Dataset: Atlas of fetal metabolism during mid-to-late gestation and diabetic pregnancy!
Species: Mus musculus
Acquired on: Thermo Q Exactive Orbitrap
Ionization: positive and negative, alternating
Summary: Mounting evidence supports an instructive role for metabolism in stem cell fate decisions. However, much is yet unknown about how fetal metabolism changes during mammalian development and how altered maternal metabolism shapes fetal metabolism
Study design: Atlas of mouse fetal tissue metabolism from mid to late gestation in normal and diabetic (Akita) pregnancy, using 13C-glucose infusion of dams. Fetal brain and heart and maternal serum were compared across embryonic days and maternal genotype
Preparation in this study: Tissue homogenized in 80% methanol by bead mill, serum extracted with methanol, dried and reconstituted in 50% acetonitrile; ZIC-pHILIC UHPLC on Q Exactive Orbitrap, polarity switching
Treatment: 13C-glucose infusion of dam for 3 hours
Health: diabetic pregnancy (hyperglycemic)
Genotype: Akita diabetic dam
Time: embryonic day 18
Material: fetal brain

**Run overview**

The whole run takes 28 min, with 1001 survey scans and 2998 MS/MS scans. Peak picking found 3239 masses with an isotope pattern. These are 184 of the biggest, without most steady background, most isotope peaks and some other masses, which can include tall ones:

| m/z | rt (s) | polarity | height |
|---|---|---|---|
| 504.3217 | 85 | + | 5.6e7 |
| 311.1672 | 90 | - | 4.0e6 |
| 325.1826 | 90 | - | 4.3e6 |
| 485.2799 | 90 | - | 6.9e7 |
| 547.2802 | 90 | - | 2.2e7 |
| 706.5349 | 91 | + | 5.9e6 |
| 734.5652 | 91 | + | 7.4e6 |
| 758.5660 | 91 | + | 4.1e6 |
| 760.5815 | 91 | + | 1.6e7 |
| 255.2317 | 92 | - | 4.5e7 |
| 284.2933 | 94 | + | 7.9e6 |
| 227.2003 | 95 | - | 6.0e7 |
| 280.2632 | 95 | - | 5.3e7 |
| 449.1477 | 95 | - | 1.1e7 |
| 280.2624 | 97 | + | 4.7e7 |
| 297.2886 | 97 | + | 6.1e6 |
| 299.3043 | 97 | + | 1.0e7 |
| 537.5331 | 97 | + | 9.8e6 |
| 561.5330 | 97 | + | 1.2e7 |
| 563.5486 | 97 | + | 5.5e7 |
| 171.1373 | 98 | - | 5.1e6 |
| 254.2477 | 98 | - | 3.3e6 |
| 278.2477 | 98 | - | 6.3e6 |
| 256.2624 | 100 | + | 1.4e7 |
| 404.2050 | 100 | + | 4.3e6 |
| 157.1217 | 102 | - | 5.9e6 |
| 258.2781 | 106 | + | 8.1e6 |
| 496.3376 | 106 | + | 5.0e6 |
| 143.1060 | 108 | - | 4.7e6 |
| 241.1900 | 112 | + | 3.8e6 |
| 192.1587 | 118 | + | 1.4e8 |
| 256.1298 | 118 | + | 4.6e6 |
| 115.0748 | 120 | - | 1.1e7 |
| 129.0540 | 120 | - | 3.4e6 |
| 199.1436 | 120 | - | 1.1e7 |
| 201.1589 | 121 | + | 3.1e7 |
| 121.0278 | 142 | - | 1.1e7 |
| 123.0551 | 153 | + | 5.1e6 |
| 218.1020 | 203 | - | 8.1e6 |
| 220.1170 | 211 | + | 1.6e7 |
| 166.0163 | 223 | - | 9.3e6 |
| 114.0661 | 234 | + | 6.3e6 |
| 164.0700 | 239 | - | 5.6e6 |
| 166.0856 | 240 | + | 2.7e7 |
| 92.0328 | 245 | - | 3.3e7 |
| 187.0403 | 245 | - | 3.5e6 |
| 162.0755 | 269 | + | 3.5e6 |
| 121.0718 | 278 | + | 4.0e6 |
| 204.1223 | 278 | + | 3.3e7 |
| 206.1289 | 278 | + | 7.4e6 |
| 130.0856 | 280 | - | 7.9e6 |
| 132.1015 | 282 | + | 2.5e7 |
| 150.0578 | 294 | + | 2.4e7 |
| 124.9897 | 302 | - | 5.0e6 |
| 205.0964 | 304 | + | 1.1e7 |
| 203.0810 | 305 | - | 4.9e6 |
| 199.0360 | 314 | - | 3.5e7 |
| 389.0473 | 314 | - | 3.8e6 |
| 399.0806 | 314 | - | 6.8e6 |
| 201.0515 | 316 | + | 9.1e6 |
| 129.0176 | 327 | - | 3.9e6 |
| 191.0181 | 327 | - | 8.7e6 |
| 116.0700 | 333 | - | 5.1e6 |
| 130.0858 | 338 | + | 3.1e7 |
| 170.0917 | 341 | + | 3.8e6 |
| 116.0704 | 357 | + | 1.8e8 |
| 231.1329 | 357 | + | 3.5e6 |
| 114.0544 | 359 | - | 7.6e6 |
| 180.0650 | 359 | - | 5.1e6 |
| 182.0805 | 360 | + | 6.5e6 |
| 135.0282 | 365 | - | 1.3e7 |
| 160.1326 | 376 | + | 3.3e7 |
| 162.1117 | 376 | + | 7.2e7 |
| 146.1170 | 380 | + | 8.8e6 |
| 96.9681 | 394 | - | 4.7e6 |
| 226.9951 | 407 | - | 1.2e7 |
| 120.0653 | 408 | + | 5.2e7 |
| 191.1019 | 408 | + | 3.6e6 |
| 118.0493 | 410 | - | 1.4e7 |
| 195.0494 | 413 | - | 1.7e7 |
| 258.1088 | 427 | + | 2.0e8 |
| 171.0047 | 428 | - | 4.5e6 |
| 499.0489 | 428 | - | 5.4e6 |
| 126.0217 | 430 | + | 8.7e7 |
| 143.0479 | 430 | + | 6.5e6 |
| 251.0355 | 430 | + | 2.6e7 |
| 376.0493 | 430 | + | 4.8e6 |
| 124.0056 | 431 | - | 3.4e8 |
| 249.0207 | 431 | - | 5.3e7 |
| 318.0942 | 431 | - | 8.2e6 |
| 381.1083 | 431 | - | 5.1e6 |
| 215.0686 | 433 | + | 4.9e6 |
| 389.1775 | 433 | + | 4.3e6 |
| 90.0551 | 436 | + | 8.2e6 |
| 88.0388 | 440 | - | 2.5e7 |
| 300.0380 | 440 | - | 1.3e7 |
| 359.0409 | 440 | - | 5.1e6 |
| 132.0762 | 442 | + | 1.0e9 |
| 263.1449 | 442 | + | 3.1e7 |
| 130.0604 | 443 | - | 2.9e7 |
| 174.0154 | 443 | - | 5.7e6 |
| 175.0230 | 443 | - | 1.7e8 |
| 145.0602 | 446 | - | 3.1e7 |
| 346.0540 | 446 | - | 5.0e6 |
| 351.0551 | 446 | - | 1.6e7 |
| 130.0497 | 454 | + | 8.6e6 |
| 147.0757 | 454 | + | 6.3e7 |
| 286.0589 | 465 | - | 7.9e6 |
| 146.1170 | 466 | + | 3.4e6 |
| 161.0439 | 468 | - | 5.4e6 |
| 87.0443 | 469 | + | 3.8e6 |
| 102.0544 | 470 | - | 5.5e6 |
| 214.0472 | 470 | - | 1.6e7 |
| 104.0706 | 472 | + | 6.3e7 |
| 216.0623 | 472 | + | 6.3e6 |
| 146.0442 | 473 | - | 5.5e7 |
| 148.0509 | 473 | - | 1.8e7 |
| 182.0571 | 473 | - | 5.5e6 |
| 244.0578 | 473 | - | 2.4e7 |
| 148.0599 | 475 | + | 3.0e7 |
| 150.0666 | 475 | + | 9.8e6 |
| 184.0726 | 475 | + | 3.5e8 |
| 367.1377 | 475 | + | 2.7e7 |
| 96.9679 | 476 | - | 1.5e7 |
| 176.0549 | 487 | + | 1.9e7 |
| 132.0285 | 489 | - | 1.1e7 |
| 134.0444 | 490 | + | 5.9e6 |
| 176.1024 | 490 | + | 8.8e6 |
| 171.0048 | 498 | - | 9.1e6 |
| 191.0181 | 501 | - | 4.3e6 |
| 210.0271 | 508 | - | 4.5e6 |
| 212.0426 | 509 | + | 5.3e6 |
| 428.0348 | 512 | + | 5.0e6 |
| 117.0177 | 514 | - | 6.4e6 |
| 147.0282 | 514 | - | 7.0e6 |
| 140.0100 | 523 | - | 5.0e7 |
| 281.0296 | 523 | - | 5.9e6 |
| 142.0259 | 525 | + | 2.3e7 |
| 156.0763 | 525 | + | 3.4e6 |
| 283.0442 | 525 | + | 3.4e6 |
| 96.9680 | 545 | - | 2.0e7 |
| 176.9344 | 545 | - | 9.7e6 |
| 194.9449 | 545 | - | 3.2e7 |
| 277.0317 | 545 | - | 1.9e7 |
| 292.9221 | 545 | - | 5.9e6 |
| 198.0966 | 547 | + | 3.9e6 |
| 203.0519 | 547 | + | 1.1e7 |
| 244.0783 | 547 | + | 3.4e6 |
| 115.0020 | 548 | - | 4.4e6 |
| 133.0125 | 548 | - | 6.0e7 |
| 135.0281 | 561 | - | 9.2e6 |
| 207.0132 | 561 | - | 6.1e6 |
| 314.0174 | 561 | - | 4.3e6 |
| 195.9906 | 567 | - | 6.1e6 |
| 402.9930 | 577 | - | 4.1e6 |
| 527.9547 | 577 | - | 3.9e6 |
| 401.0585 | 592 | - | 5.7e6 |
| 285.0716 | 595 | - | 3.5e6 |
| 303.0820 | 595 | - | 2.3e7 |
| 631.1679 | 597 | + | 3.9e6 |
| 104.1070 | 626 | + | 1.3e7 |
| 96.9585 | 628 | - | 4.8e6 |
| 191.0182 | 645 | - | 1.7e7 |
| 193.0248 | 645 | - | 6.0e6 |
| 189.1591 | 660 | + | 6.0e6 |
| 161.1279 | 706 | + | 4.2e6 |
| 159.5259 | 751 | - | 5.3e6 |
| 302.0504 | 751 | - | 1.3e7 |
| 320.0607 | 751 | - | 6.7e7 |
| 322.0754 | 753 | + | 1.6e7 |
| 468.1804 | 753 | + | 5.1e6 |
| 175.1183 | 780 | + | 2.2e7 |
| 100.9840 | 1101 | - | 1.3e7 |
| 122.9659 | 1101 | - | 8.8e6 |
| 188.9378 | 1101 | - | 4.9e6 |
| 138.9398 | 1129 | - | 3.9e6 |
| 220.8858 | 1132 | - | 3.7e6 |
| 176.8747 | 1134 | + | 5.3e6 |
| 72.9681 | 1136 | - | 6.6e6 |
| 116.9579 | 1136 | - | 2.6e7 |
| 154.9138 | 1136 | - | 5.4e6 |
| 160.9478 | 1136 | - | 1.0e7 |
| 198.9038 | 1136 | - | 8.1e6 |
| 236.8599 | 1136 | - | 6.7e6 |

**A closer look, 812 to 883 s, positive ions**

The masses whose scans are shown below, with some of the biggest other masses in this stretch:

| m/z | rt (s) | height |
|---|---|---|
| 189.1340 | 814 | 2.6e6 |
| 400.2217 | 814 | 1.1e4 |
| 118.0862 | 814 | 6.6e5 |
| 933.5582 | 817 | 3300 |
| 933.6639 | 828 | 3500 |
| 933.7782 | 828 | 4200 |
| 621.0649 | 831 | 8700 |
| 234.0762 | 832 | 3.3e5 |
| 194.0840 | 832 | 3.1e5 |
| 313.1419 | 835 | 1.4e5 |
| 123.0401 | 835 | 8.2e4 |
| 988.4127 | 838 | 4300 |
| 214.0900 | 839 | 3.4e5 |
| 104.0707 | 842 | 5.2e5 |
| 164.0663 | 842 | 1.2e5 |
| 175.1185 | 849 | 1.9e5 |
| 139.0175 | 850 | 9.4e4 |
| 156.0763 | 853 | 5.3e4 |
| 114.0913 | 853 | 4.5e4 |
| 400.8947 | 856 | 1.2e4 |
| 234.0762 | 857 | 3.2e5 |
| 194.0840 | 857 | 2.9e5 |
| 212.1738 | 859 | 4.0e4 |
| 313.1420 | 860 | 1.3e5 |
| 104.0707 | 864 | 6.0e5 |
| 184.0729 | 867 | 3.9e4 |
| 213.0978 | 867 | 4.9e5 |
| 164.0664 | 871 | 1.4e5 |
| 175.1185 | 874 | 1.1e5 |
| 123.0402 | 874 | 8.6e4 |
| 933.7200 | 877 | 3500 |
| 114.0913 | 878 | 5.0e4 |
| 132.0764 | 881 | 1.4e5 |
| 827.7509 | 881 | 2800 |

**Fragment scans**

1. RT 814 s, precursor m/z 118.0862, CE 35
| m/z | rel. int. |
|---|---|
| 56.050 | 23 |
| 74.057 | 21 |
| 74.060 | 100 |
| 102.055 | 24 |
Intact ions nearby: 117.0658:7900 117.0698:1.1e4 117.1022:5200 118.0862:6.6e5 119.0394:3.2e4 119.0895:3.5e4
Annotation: Best ion formula, uncertain: C5H12NO2+. (p = 0.90).
Peaks: 102.055 C4H8NO2+ (CH4 lost) | 74.060 C3H8NO+ (C2H4O lost) | 56.050 C3H6N+ (C2H6O2 lost)

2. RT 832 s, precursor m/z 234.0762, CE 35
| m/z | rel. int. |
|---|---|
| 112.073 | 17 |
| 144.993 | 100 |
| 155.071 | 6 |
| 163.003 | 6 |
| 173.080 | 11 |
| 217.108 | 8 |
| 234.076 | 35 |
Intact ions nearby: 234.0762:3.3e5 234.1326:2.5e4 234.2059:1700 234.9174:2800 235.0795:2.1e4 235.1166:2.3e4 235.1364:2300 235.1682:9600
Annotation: [M+Na]+ of C7H17NO4S; best candidate, uncertain: C[N+](C)(CCO)CCCS(=O)(=O)[O-]. (p = 0.59). Class: Organic sulfonic acids and derivatives.
Structure candidates for C7H17NO4S [M+Na]+, most likely first: 59% C[N+](C)(CCO)CCCS(=O)(=O)[O-] | 41% something else
Peaks: 234.076 C7H17NNaO4S+ (precursor) | 163.003 C3H8NaO4S+ (C4H9N lost) | 144.993 C3H6NaO3S+ (C4H11NO lost) | 112.073 C4H11NNaO+

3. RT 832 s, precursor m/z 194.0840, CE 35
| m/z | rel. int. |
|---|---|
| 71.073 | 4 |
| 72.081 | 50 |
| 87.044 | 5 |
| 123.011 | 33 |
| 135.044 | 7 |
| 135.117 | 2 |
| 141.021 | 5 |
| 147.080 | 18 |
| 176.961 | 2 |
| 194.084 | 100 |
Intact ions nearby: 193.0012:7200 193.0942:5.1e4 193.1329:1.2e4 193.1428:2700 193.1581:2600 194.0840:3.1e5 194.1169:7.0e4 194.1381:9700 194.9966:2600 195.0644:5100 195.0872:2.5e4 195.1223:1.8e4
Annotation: Ion C7H16NO3S+, likely [M+H-H2O]+ of C7H17NO4S; structure open. A better scan would help confirm this. (p = 0.71).
Structure candidates for C7H17NO4S [M+H-H2O]+, most likely first: 32% 3-[2-hydroxypropyl(methyl)amino]propane-1-sulfonic acid, CC(O)CN(C)CCCS(=O)(=O)O | 68% something else
Peaks: 194.084 C7H16NO3S+ (precursor) | 123.011 C3H7O3S+ (C4H9N lost) | 87.044 C4H7O2+ | 72.081 C4H10N+

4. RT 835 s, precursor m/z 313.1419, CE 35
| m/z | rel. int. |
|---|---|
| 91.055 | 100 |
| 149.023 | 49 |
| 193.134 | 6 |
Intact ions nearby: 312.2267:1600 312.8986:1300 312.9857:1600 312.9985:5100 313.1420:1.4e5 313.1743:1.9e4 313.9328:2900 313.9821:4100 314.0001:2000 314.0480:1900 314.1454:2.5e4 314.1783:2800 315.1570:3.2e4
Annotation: [M+H]+ of C19H20O4; probably Benzyl butyl phthalate, CCCCOC(=O)c1ccccc1C(=O)OCc1ccccc1 or a near isomer. (p = 0.86). Class: Benzene and substituted derivatives.
Peaks: 149.023 C8H5O3+ | 91.055 C7H7+

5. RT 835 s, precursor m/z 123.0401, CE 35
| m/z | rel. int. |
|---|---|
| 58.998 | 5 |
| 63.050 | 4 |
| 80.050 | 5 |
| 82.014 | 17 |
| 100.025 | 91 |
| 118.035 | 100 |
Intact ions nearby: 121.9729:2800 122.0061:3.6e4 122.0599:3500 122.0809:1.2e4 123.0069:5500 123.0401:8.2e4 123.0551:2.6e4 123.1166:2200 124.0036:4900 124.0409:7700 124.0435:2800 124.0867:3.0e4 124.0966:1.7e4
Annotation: Reads as magnesium adduct ion (MgC4H7N2O+). (p = 0.89)

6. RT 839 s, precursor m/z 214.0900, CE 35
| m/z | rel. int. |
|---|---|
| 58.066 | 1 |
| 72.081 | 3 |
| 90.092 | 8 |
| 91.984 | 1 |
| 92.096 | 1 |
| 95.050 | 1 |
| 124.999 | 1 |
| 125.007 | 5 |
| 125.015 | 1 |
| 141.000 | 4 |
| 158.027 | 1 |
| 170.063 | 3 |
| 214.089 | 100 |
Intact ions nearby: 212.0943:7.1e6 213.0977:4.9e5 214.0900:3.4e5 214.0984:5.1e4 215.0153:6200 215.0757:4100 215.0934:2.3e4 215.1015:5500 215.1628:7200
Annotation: Best ion formula, uncertain: C7H18NO4S+. The selected precursor is its M+2 isotope peak.

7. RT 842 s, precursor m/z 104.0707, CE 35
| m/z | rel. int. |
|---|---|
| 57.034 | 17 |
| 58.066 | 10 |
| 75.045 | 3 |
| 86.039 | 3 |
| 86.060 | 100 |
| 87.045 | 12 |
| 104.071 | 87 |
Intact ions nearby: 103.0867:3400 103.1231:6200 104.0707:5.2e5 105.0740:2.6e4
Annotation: [M+H]+ of C4H9NO2; best candidate, uncertain: 3-aminoisobutanoic acid, CC(CN)C(=O)O. (p = 0.62).
Structure candidates for C4H9NO2 [M+H]+, most likely first: 62% 3-aminoisobutanoic acid, CC(CN)C(=O)O | 38% something else
Peaks: 104.071 C4H10NO2+ (precursor) | 87.045 C4H7O2+ (NH3 lost) | 86.060 C4H8NO+ (H2O lost) | 58.066 C3H8N+ (CH2O2 lost) | 57.034 C3H5O+ (CH5NO lost)

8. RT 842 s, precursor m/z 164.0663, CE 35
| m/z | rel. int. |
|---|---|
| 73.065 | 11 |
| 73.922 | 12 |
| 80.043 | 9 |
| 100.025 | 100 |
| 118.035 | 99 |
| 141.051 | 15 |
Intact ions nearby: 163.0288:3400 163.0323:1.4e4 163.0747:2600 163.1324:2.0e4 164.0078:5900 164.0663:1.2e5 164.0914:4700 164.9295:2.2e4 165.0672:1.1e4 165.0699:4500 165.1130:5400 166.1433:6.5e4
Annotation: Reads as magnesium adduct ion (MgC6H10N3O+). (p = 0.65)

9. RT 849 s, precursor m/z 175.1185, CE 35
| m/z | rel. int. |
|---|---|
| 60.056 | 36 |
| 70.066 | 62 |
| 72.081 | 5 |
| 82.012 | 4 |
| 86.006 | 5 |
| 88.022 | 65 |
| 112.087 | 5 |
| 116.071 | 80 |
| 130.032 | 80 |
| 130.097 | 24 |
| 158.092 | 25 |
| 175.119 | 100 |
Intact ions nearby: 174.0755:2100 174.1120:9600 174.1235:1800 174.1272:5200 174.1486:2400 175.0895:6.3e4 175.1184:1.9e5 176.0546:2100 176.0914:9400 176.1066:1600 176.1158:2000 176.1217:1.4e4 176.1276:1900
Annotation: Likely Arginine, NC(N)=NCCCC(N)C(=O)O (C6H14N4O2, [M+H]+). (p = 0.89). Class: Carboxylic acids and derivatives.
Structure candidates for C6H14N4O2 [M+H]+, most likely first: 89% Arginine, NC(N)=NCCCC(N)C(=O)O | 11% something else
Peaks: 175.119 C6H15N4O2+ (precursor) | 158.092 C6H12N3O2+ (NH3 lost) | 130.097 C5H12N3O+ (CH3NO lost) | 116.071 C5H10NO2+ (*CCCC(N)C(=O)O) | 112.087 C5H10N3+ (CH5NO2 lost) | 72.081 C4H10N+ | 70.066 C4H8N+

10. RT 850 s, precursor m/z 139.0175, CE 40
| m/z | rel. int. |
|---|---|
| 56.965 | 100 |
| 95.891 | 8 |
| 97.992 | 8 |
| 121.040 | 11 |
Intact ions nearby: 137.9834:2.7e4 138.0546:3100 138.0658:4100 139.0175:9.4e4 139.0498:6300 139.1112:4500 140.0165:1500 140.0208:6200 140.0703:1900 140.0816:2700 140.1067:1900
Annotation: Reads as inorganic or metal-containing ion. (p = 0.65)

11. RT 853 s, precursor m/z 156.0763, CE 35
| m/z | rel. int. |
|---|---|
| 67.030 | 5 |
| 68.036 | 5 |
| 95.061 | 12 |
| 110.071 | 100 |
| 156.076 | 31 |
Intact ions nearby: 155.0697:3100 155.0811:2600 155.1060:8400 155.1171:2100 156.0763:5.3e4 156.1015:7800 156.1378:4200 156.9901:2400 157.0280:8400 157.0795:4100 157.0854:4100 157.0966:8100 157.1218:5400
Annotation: Ion C6H10N3O2+, likely [M+H]+ of C6H9N3O2; structure open. (p = 0.72).
Structure candidates for C6H9N3O2 [M+H]+, most likely first: 38% histidine, NC(Cc1c[nH]cn1)C(=O)O | 5% 3-(1-Pyrazolyl)-alanine, NC(Cn1cccn1)C(=O)O | 4% Cc1ncc(N)n1CC(=O)O (in silico) | 53% something else
Peaks: 156.076 C6H10N3O2+ (precursor) | 110.071 C5H8N3+ (CH2O2 lost) | 95.061 C5H7N2+ (CH3NO2 lost)

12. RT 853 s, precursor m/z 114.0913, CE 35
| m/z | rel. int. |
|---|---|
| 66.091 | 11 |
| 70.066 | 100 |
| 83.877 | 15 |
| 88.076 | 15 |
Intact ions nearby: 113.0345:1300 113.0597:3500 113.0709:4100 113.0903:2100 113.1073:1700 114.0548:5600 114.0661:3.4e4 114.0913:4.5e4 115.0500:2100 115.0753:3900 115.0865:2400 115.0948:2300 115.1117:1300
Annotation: Ion C6H12NO+, likely [M+H]+ of C6H11NO; structure open. (p = 0.72).
Structure candidates for C6H11NO [M+H]+, most likely first: 14% 2,4,5-trimethyl-2,5-dihydro-1,3-oxazole, CC1=NC(C)OC1C | 86% something else
Peaks: 88.076 C4H10NO+ (C2H2 lost) | 70.066 C4H8N+ (C2H4O lost)

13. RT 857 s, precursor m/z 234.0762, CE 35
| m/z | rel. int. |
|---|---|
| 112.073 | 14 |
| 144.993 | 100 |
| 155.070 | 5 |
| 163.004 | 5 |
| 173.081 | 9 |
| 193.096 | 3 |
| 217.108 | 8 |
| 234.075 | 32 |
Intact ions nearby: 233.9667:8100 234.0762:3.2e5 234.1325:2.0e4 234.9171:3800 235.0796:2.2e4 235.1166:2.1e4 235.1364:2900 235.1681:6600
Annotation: [M+Na]+ of C7H17NO4S; best candidate, uncertain: C[N+](C)(CCO)CCCS(=O)(=O)[O-]. (p = 0.59). Class: Organic sulfonic acids and derivatives.
Structure candidates for C7H17NO4S [M+Na]+, most likely first: 59% C[N+](C)(CCO)CCCS(=O)(=O)[O-] | 41% something else
Peaks: 234.075 C7H17NNaO4S+ (precursor) | 163.004 C3H8NaO4S+ (C4H9N lost) | 144.993 C3H6NaO3S+ (C4H11NO lost) | 112.073 C4H11NNaO+

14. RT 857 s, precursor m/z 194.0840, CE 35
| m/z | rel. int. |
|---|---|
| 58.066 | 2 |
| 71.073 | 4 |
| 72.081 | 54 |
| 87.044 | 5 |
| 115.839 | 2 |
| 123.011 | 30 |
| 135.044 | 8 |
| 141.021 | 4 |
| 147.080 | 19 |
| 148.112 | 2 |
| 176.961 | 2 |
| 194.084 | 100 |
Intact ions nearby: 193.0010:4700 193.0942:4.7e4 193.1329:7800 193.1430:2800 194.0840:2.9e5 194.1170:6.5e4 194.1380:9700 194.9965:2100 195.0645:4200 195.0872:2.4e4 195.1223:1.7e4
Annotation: Best ion formula, uncertain: C7H16NO3S+. (p = 0.77).
Peaks: 194.084 C7H16NO3S+ (precursor) | 123.011 C3H7O3S+ (C4H9N lost) | 87.044 C4H7O2+ | 72.081 C4H10N+

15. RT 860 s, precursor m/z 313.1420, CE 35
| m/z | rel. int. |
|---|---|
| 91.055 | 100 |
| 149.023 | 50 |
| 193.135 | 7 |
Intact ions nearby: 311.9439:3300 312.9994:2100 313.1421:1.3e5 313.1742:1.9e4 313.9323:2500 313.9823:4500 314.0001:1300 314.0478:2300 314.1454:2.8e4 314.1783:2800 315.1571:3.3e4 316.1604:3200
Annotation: [M+H]+ of C19H20O4; probably Benzyl butyl phthalate, CCCCOC(=O)c1ccccc1C(=O)OCc1ccccc1 or a near isomer. (p = 0.86). Class: Benzene and substituted derivatives.
Peaks: 149.023 C8H5O3+ | 91.055 C7H7+

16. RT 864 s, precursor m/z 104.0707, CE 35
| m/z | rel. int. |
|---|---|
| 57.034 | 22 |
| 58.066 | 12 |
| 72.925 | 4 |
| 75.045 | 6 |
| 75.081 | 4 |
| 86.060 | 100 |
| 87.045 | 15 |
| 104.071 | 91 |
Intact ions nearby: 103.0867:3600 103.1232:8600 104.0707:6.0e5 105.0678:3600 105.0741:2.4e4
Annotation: [M+H]+ of C4H9NO2; best candidate, uncertain: 3-aminoisobutanoic acid, CC(CN)C(=O)O. (p = 0.62).
Structure candidates for C4H9NO2 [M+H]+, most likely first: 62% 3-aminoisobutanoic acid, CC(CN)C(=O)O | 38% something else
Peaks: 104.071 C4H10NO2+ (precursor) | 87.045 C4H7O2+ (NH3 lost) | 86.060 C4H8NO+ (H2O lost) | 75.045 C3H7O2+ (CH3N lost) | 58.066 C3H8N+ (CH2O2 lost) | 57.034 C3H5O+ (CH5NO lost)

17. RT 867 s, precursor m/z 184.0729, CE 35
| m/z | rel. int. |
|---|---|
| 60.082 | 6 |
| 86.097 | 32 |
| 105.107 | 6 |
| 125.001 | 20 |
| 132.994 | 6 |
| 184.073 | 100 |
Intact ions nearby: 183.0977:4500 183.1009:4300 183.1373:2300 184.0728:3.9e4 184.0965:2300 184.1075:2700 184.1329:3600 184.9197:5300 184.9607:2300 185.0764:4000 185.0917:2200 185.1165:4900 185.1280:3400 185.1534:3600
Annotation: Ion formula C5H15NO4P+; adduct and structure open. A better scan would help confirm this. (p = 0.98).
Peaks: 184.073 C5H15NO4P+ (precursor) | 125.001 C2H6O4P+ (C3H9N lost) | 86.097 C5H12N+ (H3PO4 lost)

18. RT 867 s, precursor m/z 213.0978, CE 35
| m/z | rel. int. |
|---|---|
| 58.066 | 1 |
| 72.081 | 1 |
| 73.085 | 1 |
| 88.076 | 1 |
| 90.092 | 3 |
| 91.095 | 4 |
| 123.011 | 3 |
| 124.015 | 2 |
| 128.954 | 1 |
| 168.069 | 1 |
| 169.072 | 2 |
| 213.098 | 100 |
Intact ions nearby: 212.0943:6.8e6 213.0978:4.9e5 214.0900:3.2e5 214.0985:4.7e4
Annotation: Ion formula C7H18NO4S+; adduct and structure open. The selected precursor is its M+1 isotope peak.

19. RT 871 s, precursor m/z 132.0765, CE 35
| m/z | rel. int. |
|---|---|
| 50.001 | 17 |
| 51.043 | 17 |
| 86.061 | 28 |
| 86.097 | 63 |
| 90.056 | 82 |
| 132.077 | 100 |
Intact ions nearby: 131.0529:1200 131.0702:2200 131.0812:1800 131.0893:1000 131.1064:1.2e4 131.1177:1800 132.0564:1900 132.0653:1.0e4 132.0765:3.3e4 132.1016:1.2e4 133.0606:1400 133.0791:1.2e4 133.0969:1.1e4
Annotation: By mass alone: 90.056 C3H8NO2+, 86.061 C4H8NO+.

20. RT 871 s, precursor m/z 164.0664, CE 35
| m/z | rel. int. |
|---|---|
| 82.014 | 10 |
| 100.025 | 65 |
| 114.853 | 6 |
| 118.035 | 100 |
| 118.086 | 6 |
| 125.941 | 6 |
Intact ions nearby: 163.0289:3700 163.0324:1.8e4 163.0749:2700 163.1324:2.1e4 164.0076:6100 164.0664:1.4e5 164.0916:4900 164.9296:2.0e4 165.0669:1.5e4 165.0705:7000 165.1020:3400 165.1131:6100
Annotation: Reads as magnesium adduct ion (MgC6H10N3O+). (p = 0.65)

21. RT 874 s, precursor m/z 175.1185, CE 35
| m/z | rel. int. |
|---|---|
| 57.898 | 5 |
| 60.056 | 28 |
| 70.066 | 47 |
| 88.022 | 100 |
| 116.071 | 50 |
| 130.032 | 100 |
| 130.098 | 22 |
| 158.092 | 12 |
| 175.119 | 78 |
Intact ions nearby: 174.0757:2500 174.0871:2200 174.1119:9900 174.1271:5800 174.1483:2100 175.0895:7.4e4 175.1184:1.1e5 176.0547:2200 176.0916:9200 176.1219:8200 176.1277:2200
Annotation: Likely Arginine, NC(N)=NCCCC(N)C(=O)O (C6H14N4O2, [M+H]+).

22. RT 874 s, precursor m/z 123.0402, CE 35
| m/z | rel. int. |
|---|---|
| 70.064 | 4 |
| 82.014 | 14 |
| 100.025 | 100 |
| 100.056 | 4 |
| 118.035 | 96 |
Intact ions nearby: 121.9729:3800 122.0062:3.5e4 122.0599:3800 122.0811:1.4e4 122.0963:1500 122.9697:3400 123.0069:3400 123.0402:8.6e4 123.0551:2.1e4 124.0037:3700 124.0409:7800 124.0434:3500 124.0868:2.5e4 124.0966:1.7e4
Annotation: Reads as magnesium adduct ion (MgC4H7N2O+). (p = 0.90)

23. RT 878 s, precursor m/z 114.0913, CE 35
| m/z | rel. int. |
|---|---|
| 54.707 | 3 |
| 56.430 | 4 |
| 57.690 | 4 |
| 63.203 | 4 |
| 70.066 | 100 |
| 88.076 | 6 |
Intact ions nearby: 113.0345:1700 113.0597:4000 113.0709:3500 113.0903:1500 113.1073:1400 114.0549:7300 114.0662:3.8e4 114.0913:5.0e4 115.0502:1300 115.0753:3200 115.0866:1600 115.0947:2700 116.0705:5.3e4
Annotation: Ion C6H12NO+, likely [M+H]+ of C6H11NO; structure open. (p = 0.85).
Structure candidates for C6H13NO2 [M+H-H2O]+, most likely first: 16% 4-(2-Hydroxyethyl)morpholine, OCCN1CCOCC1 | 84% something else
Peaks: 88.076 C4H10NO+ (C2H2 lost) | 70.066 C4H8N+ (C2H4O lost)

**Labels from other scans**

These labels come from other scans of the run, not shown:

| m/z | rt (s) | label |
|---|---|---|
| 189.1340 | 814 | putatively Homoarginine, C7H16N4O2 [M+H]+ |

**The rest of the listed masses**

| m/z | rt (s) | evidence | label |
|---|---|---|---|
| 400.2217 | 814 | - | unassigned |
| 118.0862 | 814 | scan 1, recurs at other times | tentatively C5H12NO2+ (perhaps background, or a peak's tail) |
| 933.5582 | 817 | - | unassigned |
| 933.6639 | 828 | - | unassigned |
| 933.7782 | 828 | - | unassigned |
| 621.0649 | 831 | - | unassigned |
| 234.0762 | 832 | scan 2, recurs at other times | tentatively C[N+](C)(CCO)CCCS(=O)(=O)[O-], C7H17NO4S [M+Na]+, usually a lab contaminant (perhaps background, or a peak's tail) |
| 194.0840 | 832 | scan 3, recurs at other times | probably C7H17NO4S [M+H-H2O]+ (perhaps background, or a peak's tail) |
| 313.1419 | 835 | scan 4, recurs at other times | likely Benzyl butyl phthalate or an isomer, C19H20O4 [M+H]+, usually a lab contaminant (perhaps background, or a peak's tail) |
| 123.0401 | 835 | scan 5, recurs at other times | probably a magnesium adduct ion (perhaps background, or a peak's tail) |
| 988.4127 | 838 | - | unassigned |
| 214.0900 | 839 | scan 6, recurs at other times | perhaps an isotope peak of C7H18NO4S+ (perhaps background, or a peak's tail) |
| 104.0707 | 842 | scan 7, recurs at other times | tentatively 3-aminoisobutanoic acid, C4H9NO2 [M+H]+ (perhaps background, or a peak's tail) |
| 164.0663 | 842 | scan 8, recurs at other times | probably a magnesium adduct ion (perhaps background, or a peak's tail) |
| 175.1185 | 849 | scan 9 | likely Arginine, C6H14N4O2 [M+H]+ |
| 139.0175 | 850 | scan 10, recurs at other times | probably an inorganic or metal-containing ion (perhaps background, or a peak's tail) |
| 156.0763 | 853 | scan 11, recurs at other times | probably C6H9N3O2 [M+H]+ (perhaps background, or a peak's tail) |
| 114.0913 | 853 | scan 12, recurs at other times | probably C6H11NO [M+H]+ (perhaps background, or a peak's tail) |
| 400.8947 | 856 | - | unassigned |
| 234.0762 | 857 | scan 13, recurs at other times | tentatively C[N+](C)(CCO)CCCS(=O)(=O)[O-], C7H17NO4S [M+Na]+, usually a lab contaminant (perhaps background, or a peak's tail) |
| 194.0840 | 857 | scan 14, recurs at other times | tentatively C7H16NO3S+ (perhaps background, or a peak's tail) |
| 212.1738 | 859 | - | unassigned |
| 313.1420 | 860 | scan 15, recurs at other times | likely Benzyl butyl phthalate or an isomer, C19H20O4 [M+H]+, usually a lab contaminant (perhaps background, or a peak's tail) |
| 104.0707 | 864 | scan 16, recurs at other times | tentatively 3-aminoisobutanoic acid, C4H9NO2 [M+H]+ (perhaps background, or a peak's tail) |
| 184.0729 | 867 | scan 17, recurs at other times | probably C5H15NO4P+ (perhaps background, or a peak's tail) |
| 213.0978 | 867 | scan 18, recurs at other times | perhaps an isotope peak of C7H18NO4S+ (perhaps background, or a peak's tail) |
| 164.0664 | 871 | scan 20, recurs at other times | probably a magnesium adduct ion (perhaps background, or a peak's tail) |
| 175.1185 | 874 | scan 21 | likely Arginine, C6H14N4O2 [M+H]+ |
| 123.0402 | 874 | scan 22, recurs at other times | probably a magnesium adduct ion (perhaps background, or a peak's tail) |
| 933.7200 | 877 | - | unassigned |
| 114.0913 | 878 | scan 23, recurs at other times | probably C6H11NO [M+H]+ (perhaps background, or a peak's tail) |
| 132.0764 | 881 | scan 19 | unassigned |
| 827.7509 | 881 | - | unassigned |